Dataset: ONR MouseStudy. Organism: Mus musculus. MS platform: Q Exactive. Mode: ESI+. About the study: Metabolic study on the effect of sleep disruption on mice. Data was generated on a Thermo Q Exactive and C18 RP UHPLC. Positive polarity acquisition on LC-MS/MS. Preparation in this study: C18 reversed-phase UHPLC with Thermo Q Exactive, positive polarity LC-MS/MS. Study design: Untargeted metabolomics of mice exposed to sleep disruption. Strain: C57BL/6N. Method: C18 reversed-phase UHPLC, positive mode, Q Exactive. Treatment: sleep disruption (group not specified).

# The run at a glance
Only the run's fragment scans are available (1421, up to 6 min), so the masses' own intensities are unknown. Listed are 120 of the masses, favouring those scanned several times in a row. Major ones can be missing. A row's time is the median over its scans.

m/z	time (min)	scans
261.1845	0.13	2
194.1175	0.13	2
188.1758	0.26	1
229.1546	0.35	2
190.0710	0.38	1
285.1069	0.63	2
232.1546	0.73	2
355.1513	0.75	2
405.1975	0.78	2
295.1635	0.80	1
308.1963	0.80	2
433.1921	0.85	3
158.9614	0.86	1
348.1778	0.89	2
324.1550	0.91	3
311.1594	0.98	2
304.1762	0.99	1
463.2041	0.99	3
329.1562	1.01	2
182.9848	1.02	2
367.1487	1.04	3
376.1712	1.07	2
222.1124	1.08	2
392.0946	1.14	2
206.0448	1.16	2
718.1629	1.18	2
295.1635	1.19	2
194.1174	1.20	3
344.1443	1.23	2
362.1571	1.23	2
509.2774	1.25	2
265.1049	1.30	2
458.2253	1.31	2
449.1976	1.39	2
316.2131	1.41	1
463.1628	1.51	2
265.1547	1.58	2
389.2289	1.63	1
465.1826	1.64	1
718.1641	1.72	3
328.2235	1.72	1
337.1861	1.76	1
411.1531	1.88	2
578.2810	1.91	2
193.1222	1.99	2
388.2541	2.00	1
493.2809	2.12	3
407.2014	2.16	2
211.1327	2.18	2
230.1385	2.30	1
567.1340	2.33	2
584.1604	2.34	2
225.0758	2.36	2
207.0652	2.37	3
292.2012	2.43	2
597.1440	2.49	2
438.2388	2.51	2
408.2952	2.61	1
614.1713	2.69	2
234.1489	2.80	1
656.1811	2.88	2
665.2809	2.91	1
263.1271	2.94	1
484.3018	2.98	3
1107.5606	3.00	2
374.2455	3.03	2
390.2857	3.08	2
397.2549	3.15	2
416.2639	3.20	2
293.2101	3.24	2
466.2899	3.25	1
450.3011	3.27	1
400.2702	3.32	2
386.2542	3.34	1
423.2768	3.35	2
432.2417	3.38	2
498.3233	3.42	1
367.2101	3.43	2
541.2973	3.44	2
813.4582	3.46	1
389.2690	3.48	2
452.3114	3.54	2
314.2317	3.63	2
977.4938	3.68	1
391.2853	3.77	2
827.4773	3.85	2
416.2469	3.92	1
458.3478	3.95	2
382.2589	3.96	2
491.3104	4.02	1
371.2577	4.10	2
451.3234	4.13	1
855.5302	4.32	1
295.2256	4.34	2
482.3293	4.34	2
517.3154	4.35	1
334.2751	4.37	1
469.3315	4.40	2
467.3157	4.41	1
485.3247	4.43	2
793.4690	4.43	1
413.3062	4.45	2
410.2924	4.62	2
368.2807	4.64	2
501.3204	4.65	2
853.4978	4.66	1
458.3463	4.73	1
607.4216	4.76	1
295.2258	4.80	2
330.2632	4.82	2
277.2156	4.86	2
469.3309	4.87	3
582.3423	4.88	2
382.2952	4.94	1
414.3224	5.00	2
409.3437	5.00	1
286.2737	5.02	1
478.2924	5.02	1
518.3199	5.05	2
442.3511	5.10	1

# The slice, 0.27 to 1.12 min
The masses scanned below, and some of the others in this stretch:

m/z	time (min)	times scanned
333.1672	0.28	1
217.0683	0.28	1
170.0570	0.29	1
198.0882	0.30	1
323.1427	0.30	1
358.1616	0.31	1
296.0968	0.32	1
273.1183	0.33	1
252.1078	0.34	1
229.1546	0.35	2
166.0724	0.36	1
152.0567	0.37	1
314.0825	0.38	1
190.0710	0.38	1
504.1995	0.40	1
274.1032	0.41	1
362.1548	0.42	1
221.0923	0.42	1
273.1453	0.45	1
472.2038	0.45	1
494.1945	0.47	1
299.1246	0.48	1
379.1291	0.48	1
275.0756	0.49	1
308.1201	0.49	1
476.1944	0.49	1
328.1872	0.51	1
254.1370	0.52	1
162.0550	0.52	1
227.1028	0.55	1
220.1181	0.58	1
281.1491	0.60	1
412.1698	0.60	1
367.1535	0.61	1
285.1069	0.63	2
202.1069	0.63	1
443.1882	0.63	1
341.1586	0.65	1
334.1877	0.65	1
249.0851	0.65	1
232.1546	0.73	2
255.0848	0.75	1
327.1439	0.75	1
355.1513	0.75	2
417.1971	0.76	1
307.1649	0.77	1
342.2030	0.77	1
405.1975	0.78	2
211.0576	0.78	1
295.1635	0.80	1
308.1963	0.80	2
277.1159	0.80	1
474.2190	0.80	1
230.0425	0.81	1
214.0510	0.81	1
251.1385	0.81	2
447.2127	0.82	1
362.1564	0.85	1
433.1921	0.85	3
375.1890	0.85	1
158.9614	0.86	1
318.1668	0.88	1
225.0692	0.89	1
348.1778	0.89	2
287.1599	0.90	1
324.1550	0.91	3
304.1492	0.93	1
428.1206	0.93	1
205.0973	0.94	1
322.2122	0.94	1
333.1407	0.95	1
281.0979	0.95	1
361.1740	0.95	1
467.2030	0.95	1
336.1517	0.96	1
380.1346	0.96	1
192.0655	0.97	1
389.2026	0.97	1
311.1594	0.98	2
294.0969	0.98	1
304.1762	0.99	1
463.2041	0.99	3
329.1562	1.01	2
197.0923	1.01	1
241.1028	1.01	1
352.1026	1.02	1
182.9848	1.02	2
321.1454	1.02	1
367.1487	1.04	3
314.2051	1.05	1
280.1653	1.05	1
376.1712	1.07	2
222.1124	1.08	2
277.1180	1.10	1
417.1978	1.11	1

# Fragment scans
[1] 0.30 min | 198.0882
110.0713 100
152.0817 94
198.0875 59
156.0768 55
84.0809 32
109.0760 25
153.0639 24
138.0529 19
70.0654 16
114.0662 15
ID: Level 3: C8H11N3O3 | [M+H]+ | N-Acetylhistidine or isomer | CC(=O)NC(Cc1c[nH]cn1)C(=O)O. Belongs to Organic acids and derivatives > Carboxylic acids and derivatives.
Peaks: 198.0875 C8H12N3O3+ (precursor); 156.0768 C6H10N3O2+; 152.0817 C7H10N3O+; 110.0713 C5H8N3+; 84.0809 C5H10N+; 70.0654 C4H8N+

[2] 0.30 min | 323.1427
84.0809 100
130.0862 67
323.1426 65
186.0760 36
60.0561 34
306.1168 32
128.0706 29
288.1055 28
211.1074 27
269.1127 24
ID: Likely formula C12H22N2O8 ([M+H]+, ion C12H23N2O8+). Confidence 0.94.
Peaks: 323.1426 C12H23N2O8+ (precursor); 306.1168 C12H20NO8+; 269.1127 C12H17N2O5+; 211.1074 C10H15N2O3+; 186.0760 C8H12NO4+; 130.0862 C6H12NO2+; 128.0706 C6H10NO2+; 84.0809 C5H10N+

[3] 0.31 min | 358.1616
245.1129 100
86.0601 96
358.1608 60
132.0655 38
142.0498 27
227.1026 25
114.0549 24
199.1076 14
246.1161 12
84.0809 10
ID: Likely formula C15H23N3O7 ([M+H]+, ion C15H24N3O7+). Confidence 1.00. Likely class: Carboxylic acids and derivatives.
Peaks: 358.1608 C15H24N3O7+ (precursor); 245.1129 C10H17N2O5+; 227.1026 C10H15N2O4+; 199.1076 C9H15N2O3+; 142.0498 C6H8NO3+; 132.0655 C5H10NO3+; 114.0549 C5H8NO2+; 86.0601 C4H8NO+; 84.0809 C5H10N+
Structure candidates for C15H23N3O7 [M+H]+, most likely first: O=C(O)C1CC(O)CN1C(=O)C1CC(O)CN1C(=O)C1CC(O)CN1: 23%; CCC(=O)NCC(=O)N1CC(O)CC1C(=O)N1CC(O)CC1C(=O)O (in silico): 4%; other: 73%

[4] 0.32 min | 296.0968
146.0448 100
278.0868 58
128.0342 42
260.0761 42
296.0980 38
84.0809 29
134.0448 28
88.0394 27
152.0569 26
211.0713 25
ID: Likely formula C10H17NO9 ([M+H]+, ion C10H18NO9+). Confidence 0.99. Likely class: Carboxylic acids and derivatives.
Peaks: 296.0980 C10H18NO9+ (precursor); 278.0868 C10H16NO8+; 260.0761 C10H14NO7+; 146.0448 C5H8NO4+; 134.0448 C4H8NO4+; 128.0342 C5H6NO3+; 88.0394 C3H6NO2+; 84.0809 C5H10N+
Structure candidates for C10H17NO9 [M+H]+, most likely first: O=C(O)CC(NCC1(O)OC(CO)C(O)C1O)C(=O)O: 11%; O=C(O)CC(NCC(=O)C(O)C(O)C(O)CO)C(=O)O: 5%; other: 84%

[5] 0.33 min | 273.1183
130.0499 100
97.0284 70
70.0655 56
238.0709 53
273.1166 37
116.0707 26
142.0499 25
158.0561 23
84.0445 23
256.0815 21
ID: Tentative composition C10H17N4O5+. A better scan would help confirm this. Confidence 0.65.
Peaks: 273.1166 C10H17N4O5+ (precursor); 158.0561 C5H8N3O3+; 142.0499 C6H8NO3+; 130.0499 C5H8NO3+; 116.0707 C5H10NO2+; 97.0284 C5H5O2+; 84.0445 C4H6NO+; 70.0655 C4H8N+

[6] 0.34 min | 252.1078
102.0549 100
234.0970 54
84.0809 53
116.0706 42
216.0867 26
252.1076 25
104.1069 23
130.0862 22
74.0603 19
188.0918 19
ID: The ion is C9H18NO7+. This ion alone may not settle the call. Confidence 0.97.
Peaks: 252.1076 C9H18NO7+ (precursor); 234.0970 C9H16NO6+; 216.0867 C9H14NO5+; 188.0918 C8H14NO4+; 130.0862 C6H12NO2+; 116.0706 C5H10NO2+; 104.1069 C5H14NO+; 102.0549 C4H8NO2+; 84.0809 C5H10N+; 74.0603 C3H8NO+

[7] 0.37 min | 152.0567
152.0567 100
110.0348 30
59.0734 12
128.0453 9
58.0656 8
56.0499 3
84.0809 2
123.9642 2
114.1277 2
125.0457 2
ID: The ion is C5H6N5O+. Confidence 1.00. Likely class: Imidazopyrimidines.
Peaks: 152.0567 C5H6N5O+ (precursor); 125.0457 C4H5N4O+; 110.0348 C4H4N3O+; 56.0499 C3H6N+

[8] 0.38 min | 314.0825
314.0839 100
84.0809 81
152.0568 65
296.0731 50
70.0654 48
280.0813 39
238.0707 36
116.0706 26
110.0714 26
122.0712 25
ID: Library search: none. No confident formula. Losses from the precursor: H2O to 296.0731. Low-mass fragments fit 116.0706 C5H10NO2+, 84.0809 C5H10N+, 70.0654 C4H8N+.

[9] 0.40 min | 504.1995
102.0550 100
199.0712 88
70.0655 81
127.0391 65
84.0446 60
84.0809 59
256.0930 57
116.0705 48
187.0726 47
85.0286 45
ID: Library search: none. No confident formula. Low-mass fragments fit 127.0391 C6H7O3+, 116.0705 C5H10NO2+, 102.0550 C4H8NO2+, 85.0286 C4H5O2+, 84.0809 C5H10N+, 84.0446 C4H6NO+, 70.0655 C4H8N+.

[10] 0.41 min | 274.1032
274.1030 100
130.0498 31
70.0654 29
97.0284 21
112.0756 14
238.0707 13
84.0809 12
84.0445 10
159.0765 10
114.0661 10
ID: The ion is C10H16N3O6+. Confidence 0.94.
Peaks: 274.1030 C10H16N3O6+ (precursor); 159.0765 C6H11N2O3+; 130.0498 C5H8NO3+; 114.0661 C4H8N3O+; 112.0756 C6H10NO+; 97.0284 C5H5O2+; 84.0809 C5H10N+; 84.0445 C4H6NO+; 70.0654 C4H8N+

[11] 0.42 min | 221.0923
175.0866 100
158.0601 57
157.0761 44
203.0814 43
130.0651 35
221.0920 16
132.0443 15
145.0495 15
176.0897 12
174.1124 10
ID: The ion is C11H13N2O3+. Confidence 1.00.
Peaks: 221.0920 C11H13N2O3+ (precursor); 203.0814 C11H11N2O2+; 175.0866 C10H11N2O+; 158.0601 C10H8NO+; 157.0761 C10H9N2+; 132.0443 C8H6NO+; 130.0651 C9H8N+

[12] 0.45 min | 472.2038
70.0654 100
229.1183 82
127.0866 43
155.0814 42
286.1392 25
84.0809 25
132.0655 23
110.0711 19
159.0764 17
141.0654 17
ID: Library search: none. No confident formula. Low-mass fragments fit 159.0764 C6H11N2O3+, 141.0654 C6H9N2O2+, 132.0655 C5H10NO3+, 110.0711 C5H8N3+, 84.0809 C5H10N+, 70.0654 C4H8N+.

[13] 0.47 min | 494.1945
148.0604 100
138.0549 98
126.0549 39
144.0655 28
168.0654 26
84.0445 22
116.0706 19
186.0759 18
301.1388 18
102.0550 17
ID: [M+H]+ of C19H31N3O12; a weak lead is CC(=O)NC1C(O)OC(CO)C(O)C1OC(C)C(=O)NC(C)C(=O)NC(CCC(=O)O)C(=O)O or something close to it. Confidence 0.59.
Peaks: 301.1388 C13H21N2O6+; 186.0759 C8H12NO4+; 168.0654 C8H10NO3+; 148.0604 C5H10NO4+; 144.0655 C6H10NO3+; 138.0549 C7H8NO2+; 126.0549 C6H8NO2+; 116.0706 C5H10NO2+; 102.0550 C4H8NO2+; 84.0445 C4H6NO+

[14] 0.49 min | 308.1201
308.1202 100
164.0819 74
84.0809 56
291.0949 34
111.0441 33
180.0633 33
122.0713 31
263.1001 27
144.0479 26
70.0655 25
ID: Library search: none. No confident formula. Low-mass fragments fit 84.0809 C5H10N+, 70.0655 C4H8N+.

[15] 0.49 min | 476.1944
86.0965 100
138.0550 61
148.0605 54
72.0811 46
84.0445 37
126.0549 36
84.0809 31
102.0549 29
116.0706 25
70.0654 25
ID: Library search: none. No confident formula. Low-mass fragments fit 116.0706 C5H10NO2+, 102.0549 C4H8NO2+, 86.0965 C5H12N+, 84.0809 C5H10N+, 84.0445 C4H6NO+, 72.0811 C4H10N+, 70.0654 C4H8N+.

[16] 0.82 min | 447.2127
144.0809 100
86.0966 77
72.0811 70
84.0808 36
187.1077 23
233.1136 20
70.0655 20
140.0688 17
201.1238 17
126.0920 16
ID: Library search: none. Ranked ion formulas (unconfirmed): C23H31N2O7+ 0.43. Low-mass fragments fit 144.0809 C10H10N+, 126.0920 C7H12NO+, 86.0966 C5H12N+, 84.0808 C5H10N+, 72.0811 C4H10N+, 70.0655 C4H8N+.

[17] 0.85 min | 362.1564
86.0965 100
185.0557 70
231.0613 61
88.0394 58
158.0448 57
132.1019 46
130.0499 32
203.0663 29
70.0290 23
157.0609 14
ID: Likely formula C14H23N3O8 ([M+H]+, ion C14H24N3O8+). Confidence 0.96.
Peaks: 231.0613 C8H11N2O6+; 203.0663 C7H11N2O5+; 185.0557 C7H9N2O4+; 158.0448 C6H8NO4+; 157.0609 C6H9N2O3+; 132.1019 C6H14NO2+; 130.0499 C5H8NO3+; 88.0394 C3H6NO2+; 86.0965 C5H12N+; 70.0290 C3H4NO+
Structure candidates for C14H23N3O8 [M+H]+, most likely first: Asp-Asp-Ile, CCC(C)C(NC(=O)C(CC(=O)O)NC(=O)C(N)CC(=O)O)C(=O)O: 12%; Asp-Asp-Leu, CC(C)CC(NC(=O)C(CC(=O)O)NC(=O)C(N)CC(=O)O)C(=O)O: 11%; other: 77%

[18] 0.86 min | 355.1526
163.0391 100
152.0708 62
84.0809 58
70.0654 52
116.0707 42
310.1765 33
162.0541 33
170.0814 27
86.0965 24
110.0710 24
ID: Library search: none. Ranked ion formulas (unconfirmed): C15H24N4O4P+ 0.14. Low-mass fragments fit 170.0814 C8H12NO3+, 152.0708 C8H10NO2+, 116.0707 C5H10NO2+, 110.0710 C5H8N3+, 86.0965 C5H12N+, 84.0809 C5H10N+, 70.0654 C4H8N+.

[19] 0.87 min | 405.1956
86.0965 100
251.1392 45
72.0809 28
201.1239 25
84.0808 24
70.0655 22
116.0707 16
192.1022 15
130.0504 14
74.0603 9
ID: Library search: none. Ranked ion formulas (unconfirmed): C20H29N4O3S+ 0.10. Low-mass fragments fit 130.0504 C5H8NO3+, 116.0707 C5H10NO2+, 86.0965 C5H12N+, 84.0808 C5H10N+, 74.0603 C3H8NO+, 72.0809 C4H10N+, 70.0655 C4H8N+.

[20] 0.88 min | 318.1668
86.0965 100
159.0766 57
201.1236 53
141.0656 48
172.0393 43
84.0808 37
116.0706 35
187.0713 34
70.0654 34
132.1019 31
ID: Likely formula C13H23N3O6 ([M+H]+, ion C13H24N3O6+). Confidence 0.94.
Peaks: 201.1236 C9H17N2O3+; 187.0713 C7H11N2O4+; 172.0393 C10H6NO2+; 159.0766 C6H11N2O3+; 141.0656 C6H9N2O2+; 132.1019 C6H14NO2+; 116.0706 C5H10NO2+; 86.0965 C5H12N+; 84.0808 C5H10N+; 70.0654 C4H8N+

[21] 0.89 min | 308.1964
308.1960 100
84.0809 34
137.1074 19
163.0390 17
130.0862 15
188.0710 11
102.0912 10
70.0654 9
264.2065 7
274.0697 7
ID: Tentative composition C16H26N3O3+. A better scan would help confirm this. Confidence 0.76.
Peaks: 308.1960 C16H26N3O3+ (precursor); 264.2065 C15H26N3O+; 163.0390 C9H7O3+; 137.1074 C8H13N2+; 130.0862 C6H12NO2+; 102.0912 C5H12NO+; 84.0809 C5H10N+; 70.0654 C4H8N+

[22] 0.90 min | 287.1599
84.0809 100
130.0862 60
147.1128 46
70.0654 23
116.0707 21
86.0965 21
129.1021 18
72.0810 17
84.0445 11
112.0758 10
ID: Likely formula C13H22N2O5 ([M+H]+, ion C13H23N2O5+). Confidence 0.74. Likely class: Carboxylic acids and derivatives.
Peaks: 147.1128 C6H15N2O2+; 130.0862 C6H12NO2+; 129.1021 C6H13N2O+; 116.0707 C5H10NO2+; 112.0758 C6H10NO+; 86.0965 C5H12N+; 84.0809 C5H10N+; 84.0445 C4H6NO+; 72.0810 C4H10N+; 70.0654 C4H8N+

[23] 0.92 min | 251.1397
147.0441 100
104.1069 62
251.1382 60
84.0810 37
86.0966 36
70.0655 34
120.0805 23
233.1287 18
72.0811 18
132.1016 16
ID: [M+H]+ of C13H18N2O3; best candidate, uncertain: Caffeoyl putrescin, NCCCCNC(=O)C=Cc1ccc(O)c(O)c1. A better scan would help confirm this. Confidence 0.51.
Peaks: 251.1382 C13H19N2O3+ (precursor); 233.1287 C13H17N2O2+; 147.0441 C9H7O2+; 132.1016 C6H14NO2+; 120.0805 C8H10N+; 104.1069 C5H14NO+; 86.0966 C5H12N+; 84.0810 C5H10N+; 72.0811 C4H10N+; 70.0655 C4H8N+
Structure candidates for C13H18N2O3 [M+H]+, most likely first: Caffeoyl putrescin, NCCCCNC(=O)C=Cc1ccc(O)c(O)c1: 51%; other: 49%

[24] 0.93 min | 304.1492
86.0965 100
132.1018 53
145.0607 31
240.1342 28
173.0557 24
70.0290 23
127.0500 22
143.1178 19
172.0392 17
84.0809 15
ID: Likely formula C12H21N3O6 ([M+H]+, ion C12H22N3O6+). Confidence 0.97.
Peaks: 240.1342 C11H18N3O3+; 173.0557 C6H9N2O4+; 172.0392 C10H6NO2+; 145.0607 C5H9N2O3+; 143.1178 C7H15N2O+; 132.1018 C6H14NO2+; 127.0500 C5H7N2O2+; 86.0965 C5H12N+; 84.0809 C5H10N+; 70.0290 C3H4NO+

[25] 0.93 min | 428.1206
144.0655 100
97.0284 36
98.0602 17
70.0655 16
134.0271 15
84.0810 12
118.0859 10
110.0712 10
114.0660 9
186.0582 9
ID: Likely formula C16H21N5O7S ([M+H]+, ion C16H22N5O7S+). Confidence 0.97. Likely class: 5'-deoxyribonucleosides.
Peaks: 186.0582 C8H12NO2S+; 144.0655 C6H10NO3+; 134.0271 C4H8NO2S+; 118.0859 C5H12NO2+; 114.0660 C4H8N3O+; 110.0712 C5H8N3+; 98.0602 C5H8NO+; 97.0284 C5H5O2+; 84.0810 C5H10N+; 70.0655 C4H8N+
Structure candidates for C16H21N5O7S [M+H]+, most likely first: CC(=O)NC(CCSCC1OC(n2cnc3c(O)ncnc32)C(O)C1O)C(=O)O (in silico): 19%; other: 81%

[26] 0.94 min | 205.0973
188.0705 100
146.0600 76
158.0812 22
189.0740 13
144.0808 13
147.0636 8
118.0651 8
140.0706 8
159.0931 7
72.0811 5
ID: [M+H]+ of Tryptophan (C11H12N2O2); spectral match. NC(Cc1c[nH]c2ccccc12)C(=O)O Ambiguous: O=C(O)CNCc1c[nH]c2ccccc12 fits too. Compound class: Organoheterocyclic compounds / Indoles and derivatives.
Peaks: 188.0705 C11H10NO2+; 146.0600 C9H8NO+; 144.0808 C10H10N+; 118.0651 C8H8N+

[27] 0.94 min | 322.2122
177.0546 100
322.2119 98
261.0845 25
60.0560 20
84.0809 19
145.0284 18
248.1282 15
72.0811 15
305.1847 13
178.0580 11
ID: Likely formula C17H27N3O3 ([M+H]+, ion C17H28N3O3+). Confidence 0.99.
Peaks: 322.2119 C17H28N3O3+ (precursor); 305.1847 C17H25N2O3+; 248.1282 C14H18NO3+; 177.0546 C10H9O3+; 145.0284 C9H5O2+; 84.0809 C5H10N+; 72.0811 C4H10N+

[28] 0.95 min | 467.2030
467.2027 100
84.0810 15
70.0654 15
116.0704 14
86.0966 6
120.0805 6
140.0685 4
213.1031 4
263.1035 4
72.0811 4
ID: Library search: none. Ranked ion formulas (unconfirmed): C22H31N2O9+ 0.40. Low-mass fragments fit 120.0805 C8H10N+, 116.0704 C5H10NO2+, 86.0966 C5H12N+, 84.0810 C5H10N+, 72.0811 C4H10N+, 70.0654 C4H8N+.

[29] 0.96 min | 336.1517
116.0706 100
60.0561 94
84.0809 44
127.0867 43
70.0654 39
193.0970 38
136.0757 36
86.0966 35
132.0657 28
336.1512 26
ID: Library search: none. Ranked ion formulas (unconfirmed): C17H20F2N3O2+ 0.27. Low-mass fragments fit 132.0657 C5H10NO3+, 127.0867 C6H11N2O+, 116.0706 C5H10NO2+, 86.0966 C5H12N+, 84.0809 C5H10N+, 70.0654 C4H8N+.

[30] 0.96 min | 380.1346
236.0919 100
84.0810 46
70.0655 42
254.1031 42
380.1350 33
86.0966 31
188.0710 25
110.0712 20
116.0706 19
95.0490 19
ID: Tentative composition C18H22NO8+. A better scan would help confirm this. Confidence 0.58.
Peaks: 380.1350 C18H22NO8+ (precursor); 254.1031 C12H16NO5+; 236.0919 C12H14NO4+; 188.0710 C11H10NO2+; 116.0706 C5H10NO2+; 95.0490 C6H7O+; 86.0966 C5H12N+; 84.0810 C5H10N+; 70.0655 C4H8N+

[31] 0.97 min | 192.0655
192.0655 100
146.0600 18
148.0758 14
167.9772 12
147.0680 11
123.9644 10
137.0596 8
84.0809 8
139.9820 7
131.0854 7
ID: Likely formula C10H9NO3 ([M+H]+, ion C10H10NO3+). Confidence 0.82.
Peaks: 192.0655 C10H10NO3+ (precursor); 148.0758 C9H10NO+; 147.0680 C9H9NO+•; 146.0600 C9H8NO+; 137.0596 C8H9O2+
Structure candidates for C10H9NO3 [M+H]+, most likely first: 5-hydroxyindole-3-acetic acid, O=C(O)Cc1c[nH]c2ccc(O)cc12: 11%; other: 89%

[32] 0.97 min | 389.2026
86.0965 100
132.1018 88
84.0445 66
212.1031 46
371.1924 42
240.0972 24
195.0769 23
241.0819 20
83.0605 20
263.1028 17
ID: Likely formula C16H28N4O7 ([M+H]+, ion C16H29N4O7+). Confidence 0.98. Likely class: Carboxylic acids and derivatives.
Peaks: 371.1924 C16H27N4O6+; 263.1028 C13H15N2O4+; 241.0819 C10H13N2O5+; 240.0972 C10H14N3O4+; 212.1031 C9H14N3O3+; 195.0769 C9H11N2O3+; 132.1018 C6H14NO2+; 86.0965 C5H12N+; 84.0445 C4H6NO+; 83.0605 C4H7N2+
Structure candidates for C16H28N4O7 [M+H]+, most likely first: Gln-Glu-Leu, CC(C)CC(NC(=O)C(CCC(=O)O)NC(=O)C(N)CCC(N)=O)C(=O)O: 34%; Gln-Glu-Ile, CCC(C)C(NC(=O)C(CCC(=O)O)NC(=O)C(N)CCC(N)=O)C(=O)O: 9%; Glu-Gln-Leu, CC(C)CC(NC(=O)C(CCC(N)=O)NC(=O)C(N)CCC(=O)O)C(=O)O: 8%; other: 49%

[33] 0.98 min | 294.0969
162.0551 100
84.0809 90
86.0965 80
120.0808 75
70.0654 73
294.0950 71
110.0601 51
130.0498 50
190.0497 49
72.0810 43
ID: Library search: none. Ranked ion formulas (unconfirmed): C14H16NO6+ 0.68. If right, neutral C14H15NO6, [M+H]+. If C14H16NO6+: fragment formulas: 190.0497 C10H8NO3+, 162.0551 C9H8NO2+, 130.0498 C5H8NO3+, 120.0808 C8H10N+, 110.0601 C6H8NO+, 84.0809 C5H10N+, 72.0810 C4H10N+, 70.0654 C4H8N+. Losses from the precursor: C5H8O4 to 162.0551.

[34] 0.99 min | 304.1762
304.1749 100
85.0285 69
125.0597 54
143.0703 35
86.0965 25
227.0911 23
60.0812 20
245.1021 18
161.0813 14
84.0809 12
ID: Level 3: CAR 7:1;O2 | C14H25NO6 | [M+H]+. Only the carbons, unsaturation and extra oxygens of the chain are known.
Peaks: 304.1749 C14H26NO6+ (precursor); 245.1021 C11H17O6+; 227.0911 C11H15O5+; 161.0813 C7H13O4+; 143.0703 C7H11O3+; 125.0597 C7H9O2+; 86.0965 C5H12N+; 85.0285 C4H5O2+; 84.0809 C5H10N+; 60.0812 C3H10N+

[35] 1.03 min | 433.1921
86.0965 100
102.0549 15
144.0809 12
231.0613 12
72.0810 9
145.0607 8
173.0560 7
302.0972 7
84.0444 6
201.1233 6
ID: Tentative composition C17H29N4O9+. Confidence 0.54.
Peaks: 302.0972 C11H16N3O7+; 231.0613 C8H11N2O6+; 201.1233 C9H17N2O3+; 173.0560 C6H9N2O4+; 145.0607 C5H9N2O3+; 144.0809 C10H10N+; 102.0549 C4H8NO2+; 86.0965 C5H12N+; 84.0444 C4H6NO+; 72.0810 C4H10N+

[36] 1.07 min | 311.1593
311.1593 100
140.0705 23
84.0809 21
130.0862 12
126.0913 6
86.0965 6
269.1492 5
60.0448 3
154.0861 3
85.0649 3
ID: Likely formula C15H22N2O5 ([M+H]+, ion C15H23N2O5+). Confidence 0.98. Likely class: Carboxylic acids and derivatives.
Peaks: 311.1593 C15H23N2O5+ (precursor); 269.1492 C13H21N2O4+; 154.0861 C8H12NO2+; 140.0705 C7H10NO2+; 130.0862 C6H12NO2+; 126.0913 C7H12NO+; 86.0965 C5H12N+; 85.0649 C5H9O+; 84.0809 C5H10N+; 60.0448 C2H6NO+
Structure candidates for C15H22N2O5 [M+H]+, most likely first: COc1cn(CCCCC(NC(C)=O)C(=O)O)c(C)cc1=O (in silico): 7%; CCc1c(O)c(=O)ccn1CCCCC(NC(C)=O)C(=O)O (in silico): 3%; other: 90%

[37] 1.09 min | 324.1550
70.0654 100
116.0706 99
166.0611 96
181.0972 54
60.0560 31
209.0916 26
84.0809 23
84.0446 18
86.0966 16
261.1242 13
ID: Likely formula C15H21N3O5 ([M+H]+, ion C15H22N3O5+). Confidence 0.76.
Peaks: 261.1242 C14H17N2O3+; 209.0916 C10H13N2O3+; 181.0972 C9H13N2O2+; 166.0611 C7H8N3O2+; 116.0706 C5H10NO2+; 86.0966 C5H12N+; 84.0809 C5H10N+; 84.0446 C4H6NO+; 70.0654 C4H8N+
Structure candidates for C15H21N3O5 [M+H]+, most likely first: O=C1CCC(C(=O)N2CCCC2C(=O)N2CCCC2C(=O)O)N1 (in silico): 17%; other: 83%

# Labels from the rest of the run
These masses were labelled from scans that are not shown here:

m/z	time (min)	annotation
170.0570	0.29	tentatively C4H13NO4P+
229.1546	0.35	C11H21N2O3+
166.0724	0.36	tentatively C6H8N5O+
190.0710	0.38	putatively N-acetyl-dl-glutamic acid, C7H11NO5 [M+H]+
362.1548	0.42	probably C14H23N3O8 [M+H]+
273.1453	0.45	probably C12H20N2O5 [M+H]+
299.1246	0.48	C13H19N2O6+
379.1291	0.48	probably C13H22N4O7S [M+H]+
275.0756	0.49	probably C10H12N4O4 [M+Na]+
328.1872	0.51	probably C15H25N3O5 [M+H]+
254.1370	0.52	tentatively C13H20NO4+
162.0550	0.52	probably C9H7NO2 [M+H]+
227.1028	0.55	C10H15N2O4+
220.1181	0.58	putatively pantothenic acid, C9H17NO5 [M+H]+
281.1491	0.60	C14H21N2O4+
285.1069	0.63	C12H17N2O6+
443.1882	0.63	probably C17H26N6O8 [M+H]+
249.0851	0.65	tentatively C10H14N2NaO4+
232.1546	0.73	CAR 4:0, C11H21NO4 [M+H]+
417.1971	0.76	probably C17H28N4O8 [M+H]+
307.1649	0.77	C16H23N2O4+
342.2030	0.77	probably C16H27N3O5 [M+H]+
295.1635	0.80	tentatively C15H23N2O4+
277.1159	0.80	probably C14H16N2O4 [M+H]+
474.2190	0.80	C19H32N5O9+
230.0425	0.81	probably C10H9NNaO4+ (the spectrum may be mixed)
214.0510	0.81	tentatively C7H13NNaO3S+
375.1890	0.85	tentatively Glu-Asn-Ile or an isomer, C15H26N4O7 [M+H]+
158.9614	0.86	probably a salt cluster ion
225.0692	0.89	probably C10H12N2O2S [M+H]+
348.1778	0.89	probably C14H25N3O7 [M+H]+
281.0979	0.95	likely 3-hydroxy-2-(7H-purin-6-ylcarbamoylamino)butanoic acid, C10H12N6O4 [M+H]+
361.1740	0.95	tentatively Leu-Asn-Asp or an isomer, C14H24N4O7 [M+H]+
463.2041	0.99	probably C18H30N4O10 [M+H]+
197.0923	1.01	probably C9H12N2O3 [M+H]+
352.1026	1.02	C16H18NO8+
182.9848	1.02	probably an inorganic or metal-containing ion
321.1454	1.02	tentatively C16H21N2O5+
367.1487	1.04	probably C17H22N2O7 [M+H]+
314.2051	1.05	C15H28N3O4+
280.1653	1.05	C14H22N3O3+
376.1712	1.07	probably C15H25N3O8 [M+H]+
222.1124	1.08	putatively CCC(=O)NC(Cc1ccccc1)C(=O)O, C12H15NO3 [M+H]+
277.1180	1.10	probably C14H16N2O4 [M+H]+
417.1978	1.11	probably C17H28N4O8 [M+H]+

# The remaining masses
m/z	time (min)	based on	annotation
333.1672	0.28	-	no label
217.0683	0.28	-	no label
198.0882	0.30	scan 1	tentatively N-Acetylhistidine or an isomer, C8H11N3O3 [M+H]+
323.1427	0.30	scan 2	probably C12H22N2O8 [M+H]+
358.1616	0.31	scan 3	probably C15H23N3O7 [M+H]+
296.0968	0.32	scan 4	probably C10H17NO9 [M+H]+
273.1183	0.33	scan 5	tentatively C10H17N4O5+
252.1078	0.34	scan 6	probably C9H18NO7+
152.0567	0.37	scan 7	C5H6N5O+
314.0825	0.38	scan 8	no label
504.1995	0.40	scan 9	no label
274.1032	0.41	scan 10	C10H16N3O6+
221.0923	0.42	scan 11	C11H13N2O3+
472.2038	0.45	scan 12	no label
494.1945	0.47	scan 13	tentatively CC(=O)NC1C(O)OC(CO)C(O)C1OC(C)C(=O)NC(C)C(=O)NC(CCC(=O)O)C(=O)O or an isomer, C19H31N3O12 [M+H]+
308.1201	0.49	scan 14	no label
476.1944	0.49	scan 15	no label
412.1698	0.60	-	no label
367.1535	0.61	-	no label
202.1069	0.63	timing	probably [M+H-H2O]+ of the molecule that gives 220.1181 (putatively pantothenic acid)
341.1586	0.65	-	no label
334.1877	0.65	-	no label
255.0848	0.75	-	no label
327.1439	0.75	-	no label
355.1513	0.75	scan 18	no label
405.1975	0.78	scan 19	no label
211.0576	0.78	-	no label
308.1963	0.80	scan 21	tentatively C16H26N3O3+
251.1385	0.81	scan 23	tentatively Caffeoyl putrescin, C13H18N2O3 [M+H]+
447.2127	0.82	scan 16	no label
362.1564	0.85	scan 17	probably C14H23N3O8 [M+H]+
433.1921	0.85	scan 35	tentatively C17H29N4O9+
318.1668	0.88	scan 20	probably C13H23N3O6 [M+H]+
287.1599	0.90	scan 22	probably C13H22N2O5 [M+H]+
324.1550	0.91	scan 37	probably C15H21N3O5 [M+H]+
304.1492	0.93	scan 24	probably C12H21N3O6 [M+H]+
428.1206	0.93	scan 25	probably C16H21N5O7S [M+H]+
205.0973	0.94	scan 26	putatively Tryptophan or an isomer, C11H12N2O2 [M+H]+
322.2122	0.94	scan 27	probably C17H27N3O3 [M+H]+
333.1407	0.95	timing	probably [M+Na]+ of the molecule that gives 311.1594 (C15H22N2O5)
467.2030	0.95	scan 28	no label
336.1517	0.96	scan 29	no label
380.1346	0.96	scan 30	tentatively C18H22NO8+
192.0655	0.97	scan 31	probably C10H9NO3 [M+H]+
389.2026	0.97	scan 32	probably C16H28N4O7 [M+H]+
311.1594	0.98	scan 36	probably C15H22N2O5 [M+H]+
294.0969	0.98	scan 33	no label
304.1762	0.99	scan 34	CAR 7:1;O2, C14H25NO6 [M+H]+
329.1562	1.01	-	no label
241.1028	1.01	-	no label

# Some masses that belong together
- At 0.58 min, 2 masses probably come from one molecule, putatively pantothenic acid (C9H17NO5): 220.1181 [M+H]+ and 202.1069 [M+H-H2O]+.
- At 0.98 min, 2 masses probably come from one molecule, C15H22N2O5: 311.1594 [M+H]+ and 333.1407 [M+Na]+.